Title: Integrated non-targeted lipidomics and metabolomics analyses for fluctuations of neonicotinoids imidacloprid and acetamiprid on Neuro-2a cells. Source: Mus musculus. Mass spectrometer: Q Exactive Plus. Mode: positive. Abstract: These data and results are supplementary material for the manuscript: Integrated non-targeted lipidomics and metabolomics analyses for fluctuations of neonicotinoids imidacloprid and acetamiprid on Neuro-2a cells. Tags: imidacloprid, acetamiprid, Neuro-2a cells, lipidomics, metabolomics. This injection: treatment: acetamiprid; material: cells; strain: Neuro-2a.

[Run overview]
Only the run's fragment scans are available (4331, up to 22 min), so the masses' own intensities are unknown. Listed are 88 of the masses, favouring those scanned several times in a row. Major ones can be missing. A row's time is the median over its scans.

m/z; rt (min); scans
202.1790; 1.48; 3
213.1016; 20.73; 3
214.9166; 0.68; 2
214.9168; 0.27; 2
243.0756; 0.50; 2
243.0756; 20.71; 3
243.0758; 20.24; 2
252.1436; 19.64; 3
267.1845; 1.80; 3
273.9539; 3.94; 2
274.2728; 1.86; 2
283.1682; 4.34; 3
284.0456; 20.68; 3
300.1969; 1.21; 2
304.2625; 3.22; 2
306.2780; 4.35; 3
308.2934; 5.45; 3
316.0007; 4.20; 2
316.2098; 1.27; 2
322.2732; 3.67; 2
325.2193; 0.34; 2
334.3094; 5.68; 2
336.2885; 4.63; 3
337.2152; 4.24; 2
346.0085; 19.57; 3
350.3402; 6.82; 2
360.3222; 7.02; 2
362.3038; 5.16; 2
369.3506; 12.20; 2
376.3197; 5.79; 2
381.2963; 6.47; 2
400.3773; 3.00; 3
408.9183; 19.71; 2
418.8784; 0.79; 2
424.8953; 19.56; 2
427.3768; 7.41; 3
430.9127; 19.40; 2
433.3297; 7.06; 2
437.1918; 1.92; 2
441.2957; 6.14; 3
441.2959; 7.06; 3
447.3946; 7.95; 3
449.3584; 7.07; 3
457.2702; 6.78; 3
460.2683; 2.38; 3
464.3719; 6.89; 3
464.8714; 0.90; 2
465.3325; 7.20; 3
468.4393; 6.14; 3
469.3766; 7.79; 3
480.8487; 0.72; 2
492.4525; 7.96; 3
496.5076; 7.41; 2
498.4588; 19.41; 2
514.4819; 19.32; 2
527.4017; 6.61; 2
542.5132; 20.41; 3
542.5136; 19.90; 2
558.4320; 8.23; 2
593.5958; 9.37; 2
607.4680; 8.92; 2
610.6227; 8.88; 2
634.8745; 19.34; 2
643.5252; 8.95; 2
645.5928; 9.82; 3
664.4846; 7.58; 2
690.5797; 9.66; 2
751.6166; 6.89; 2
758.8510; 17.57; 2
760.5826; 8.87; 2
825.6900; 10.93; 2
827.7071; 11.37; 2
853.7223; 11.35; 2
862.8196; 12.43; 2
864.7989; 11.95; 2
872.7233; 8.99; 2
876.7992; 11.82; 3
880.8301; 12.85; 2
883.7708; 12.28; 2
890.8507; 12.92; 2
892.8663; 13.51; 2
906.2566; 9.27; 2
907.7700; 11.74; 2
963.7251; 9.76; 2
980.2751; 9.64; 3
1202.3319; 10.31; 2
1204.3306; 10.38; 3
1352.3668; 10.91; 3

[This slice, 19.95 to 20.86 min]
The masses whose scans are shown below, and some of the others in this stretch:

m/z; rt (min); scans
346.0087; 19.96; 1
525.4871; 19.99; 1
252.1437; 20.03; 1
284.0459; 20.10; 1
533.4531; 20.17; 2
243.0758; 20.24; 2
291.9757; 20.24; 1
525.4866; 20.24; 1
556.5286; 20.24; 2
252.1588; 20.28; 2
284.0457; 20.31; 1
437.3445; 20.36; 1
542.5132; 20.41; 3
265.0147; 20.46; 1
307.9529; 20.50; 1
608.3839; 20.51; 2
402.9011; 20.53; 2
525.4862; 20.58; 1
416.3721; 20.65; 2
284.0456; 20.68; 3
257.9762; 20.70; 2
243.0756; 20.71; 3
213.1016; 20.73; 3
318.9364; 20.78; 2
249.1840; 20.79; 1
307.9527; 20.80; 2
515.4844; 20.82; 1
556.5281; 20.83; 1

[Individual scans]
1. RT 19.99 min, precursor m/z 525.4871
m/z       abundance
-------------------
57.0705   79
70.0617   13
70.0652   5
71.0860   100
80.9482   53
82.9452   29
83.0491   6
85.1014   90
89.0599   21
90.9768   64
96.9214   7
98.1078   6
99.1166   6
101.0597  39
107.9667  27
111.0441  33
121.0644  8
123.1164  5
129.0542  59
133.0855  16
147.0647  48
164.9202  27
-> Best ion formula, uncertain: C33H65O4+. Confidence 0.79.
Fragment ions: 147.0647 = C6H11O4+; 129.0542 = C6H9O3+; 121.0644 = C8H9O+; 111.0441 = C6H7O2+; 101.0597 = C5H9O2+; 99.1166 = C7H15+; 85.1014 = C6H13+; 83.0491 = C5H7O+; 71.0860 = C5H11+; 57.0705 = C4H9+

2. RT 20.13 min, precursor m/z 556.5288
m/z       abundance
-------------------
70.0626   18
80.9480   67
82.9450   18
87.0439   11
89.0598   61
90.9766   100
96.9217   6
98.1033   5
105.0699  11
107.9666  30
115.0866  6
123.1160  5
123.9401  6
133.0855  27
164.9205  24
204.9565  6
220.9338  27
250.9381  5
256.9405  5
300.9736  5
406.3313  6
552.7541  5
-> Likely inorganic or metal-containing ion. Confidence 0.80.

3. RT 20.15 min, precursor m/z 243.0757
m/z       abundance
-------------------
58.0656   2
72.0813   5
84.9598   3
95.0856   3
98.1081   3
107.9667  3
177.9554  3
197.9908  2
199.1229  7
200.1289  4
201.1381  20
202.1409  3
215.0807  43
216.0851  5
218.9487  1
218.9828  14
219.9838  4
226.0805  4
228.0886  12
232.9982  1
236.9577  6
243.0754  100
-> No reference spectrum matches. No formula scored well. Mass differences fit CO to 215.0807. Fragments with one fitting formula: 95.0856 C7H11+, 72.0813 C4H10N+, 58.0656 C3H8N+.

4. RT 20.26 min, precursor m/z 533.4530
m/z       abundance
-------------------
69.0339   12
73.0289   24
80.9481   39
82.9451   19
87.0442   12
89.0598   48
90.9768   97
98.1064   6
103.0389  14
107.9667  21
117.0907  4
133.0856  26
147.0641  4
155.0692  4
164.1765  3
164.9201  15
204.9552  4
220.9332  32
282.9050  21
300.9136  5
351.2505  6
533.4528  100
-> Composition C32H62NaO4+; not identified further. This ion alone may not settle the call. Much of the strong signal is not assigned to this ion.

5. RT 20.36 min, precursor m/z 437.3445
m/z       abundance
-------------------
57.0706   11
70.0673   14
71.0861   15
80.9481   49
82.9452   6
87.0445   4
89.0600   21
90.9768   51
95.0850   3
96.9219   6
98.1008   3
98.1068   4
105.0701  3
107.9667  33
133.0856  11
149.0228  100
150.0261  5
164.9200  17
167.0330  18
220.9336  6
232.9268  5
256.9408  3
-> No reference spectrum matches. No formula scored well. Fragments with one fitting formula: 133.0856 C6H13O3+, 89.0600 C4H9O2+, 71.0861 C5H11+.

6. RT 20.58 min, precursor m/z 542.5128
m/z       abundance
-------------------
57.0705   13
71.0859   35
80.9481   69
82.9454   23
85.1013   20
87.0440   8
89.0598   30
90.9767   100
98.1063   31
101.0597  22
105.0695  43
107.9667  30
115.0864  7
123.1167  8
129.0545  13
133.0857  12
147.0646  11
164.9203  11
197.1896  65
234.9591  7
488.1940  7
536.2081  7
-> Best ion formula, uncertain: C33H68NO4+. This ion alone may not settle the call. Confidence 0.75.
Fragment ions: 197.1896 = C13H25O+; 147.0646 = C6H11O4+; 129.0545 = C6H9O3+; 105.0695 = C8H9+; 101.0597 = C5H9O2+; 87.0440 = C4H7O2+; 85.1013 = C6H13+; 71.0859 = C5H11+; 57.0705 = C4H9+

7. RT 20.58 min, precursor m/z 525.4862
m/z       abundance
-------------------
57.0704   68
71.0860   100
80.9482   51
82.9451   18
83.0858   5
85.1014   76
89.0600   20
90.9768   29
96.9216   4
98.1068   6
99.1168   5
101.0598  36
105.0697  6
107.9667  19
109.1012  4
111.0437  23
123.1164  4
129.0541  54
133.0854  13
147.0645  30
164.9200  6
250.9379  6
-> Best ion formula, uncertain: C33H65O4+. Confidence 0.79. Class: Fatty Acyls.
Fragment ions: 147.0645 = C6H11O4+; 129.0541 = C6H9O3+; 111.0437 = C6H7O2+; 105.0697 = C8H9+; 101.0598 = C5H9O2+; 99.1168 = C7H15+; 85.1014 = C6H13+; 83.0858 = C6H11+; 71.0860 = C5H11+; 57.0704 = C4H9+

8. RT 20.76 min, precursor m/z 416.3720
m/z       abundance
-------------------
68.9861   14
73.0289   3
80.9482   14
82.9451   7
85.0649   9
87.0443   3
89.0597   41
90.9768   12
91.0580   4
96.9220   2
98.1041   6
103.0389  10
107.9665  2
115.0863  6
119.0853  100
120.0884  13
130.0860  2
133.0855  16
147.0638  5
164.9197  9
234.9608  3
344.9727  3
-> Best ion formula, uncertain: C24H50NO4+. Confidence 0.71.
Fragment ions: 119.0853 = C9H11+; 103.0389 = C4H7O3+; 85.0649 = C5H9O+

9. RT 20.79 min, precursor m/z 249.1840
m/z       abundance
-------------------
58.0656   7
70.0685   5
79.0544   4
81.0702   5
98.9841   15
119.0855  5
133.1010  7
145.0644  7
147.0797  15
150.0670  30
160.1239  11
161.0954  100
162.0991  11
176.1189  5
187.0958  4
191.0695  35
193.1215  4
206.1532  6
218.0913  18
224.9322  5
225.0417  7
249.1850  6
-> Best ion formula, uncertain: C16H25O2+. The call may need more than this one scan. Confidence 0.76.
Fragment ions: 249.1850 = C16H25O2+ precursor; 193.1215 = C12H17O2+ loss of C4H8; 161.0954 = C11H13O+ loss of C5H12O; 160.1239 = C12H16+•; 150.0670 = C9H10O2+•; 147.0797 = C10H11O+ loss of C6H14O; 133.1010 = C10H13+ loss of C6H12O2; 119.0855 = C9H11+ loss of C7H14O2; 81.0702 = C6H9+ loss of C10H16O2

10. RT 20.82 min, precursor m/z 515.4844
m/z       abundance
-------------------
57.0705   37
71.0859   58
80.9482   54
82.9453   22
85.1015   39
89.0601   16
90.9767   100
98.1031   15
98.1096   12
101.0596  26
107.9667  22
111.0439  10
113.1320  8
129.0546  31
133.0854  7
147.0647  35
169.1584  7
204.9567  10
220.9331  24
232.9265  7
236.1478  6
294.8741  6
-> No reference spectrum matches. No formula scored well. Fragments with one fitting formula: 169.1584 C11H21O+, 129.0546 C6H9O3+, 113.1320 C8H17+, 111.0439 C6H7O2+, 101.0596 C5H9O2+, 89.0601 C4H9O2+, 85.1015 C6H13+, 71.0859 C5H11+, 57.0705 C4H9+.

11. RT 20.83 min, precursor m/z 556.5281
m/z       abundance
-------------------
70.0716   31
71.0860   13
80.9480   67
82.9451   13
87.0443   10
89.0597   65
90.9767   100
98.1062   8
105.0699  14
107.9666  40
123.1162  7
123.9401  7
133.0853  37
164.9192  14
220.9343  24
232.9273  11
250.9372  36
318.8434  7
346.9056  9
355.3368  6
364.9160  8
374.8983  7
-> Likely inorganic or metal-containing ion. Confidence 0.80.

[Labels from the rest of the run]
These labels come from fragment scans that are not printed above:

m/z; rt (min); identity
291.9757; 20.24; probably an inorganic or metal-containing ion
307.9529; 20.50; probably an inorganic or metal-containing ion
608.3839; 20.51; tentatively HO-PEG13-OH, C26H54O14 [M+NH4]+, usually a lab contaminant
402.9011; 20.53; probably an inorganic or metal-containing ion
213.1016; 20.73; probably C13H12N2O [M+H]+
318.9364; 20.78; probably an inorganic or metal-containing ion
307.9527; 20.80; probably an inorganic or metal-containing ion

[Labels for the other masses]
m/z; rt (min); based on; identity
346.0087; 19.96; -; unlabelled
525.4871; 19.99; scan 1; tentatively C33H65O4+
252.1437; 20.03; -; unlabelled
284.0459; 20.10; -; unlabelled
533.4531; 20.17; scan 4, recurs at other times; probably C32H62NaO4+ (the spectrum may be mixed) (perhaps background, or a peak's tail)
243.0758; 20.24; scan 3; unlabelled
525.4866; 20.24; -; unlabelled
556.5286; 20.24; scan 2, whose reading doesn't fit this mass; unlabelled
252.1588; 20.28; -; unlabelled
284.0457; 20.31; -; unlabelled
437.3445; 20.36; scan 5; unlabelled
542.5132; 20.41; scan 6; tentatively C33H68NO4+
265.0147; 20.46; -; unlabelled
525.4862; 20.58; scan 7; tentatively C33H65O4+
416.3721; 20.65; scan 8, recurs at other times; tentatively C24H50NO4+ (perhaps background, or a peak's tail)
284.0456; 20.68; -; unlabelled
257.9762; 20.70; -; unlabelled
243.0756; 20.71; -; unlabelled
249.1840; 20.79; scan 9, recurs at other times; tentatively C16H25O2+ (perhaps background, or a peak's tail)
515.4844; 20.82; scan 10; unlabelled
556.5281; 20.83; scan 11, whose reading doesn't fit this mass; unlabelled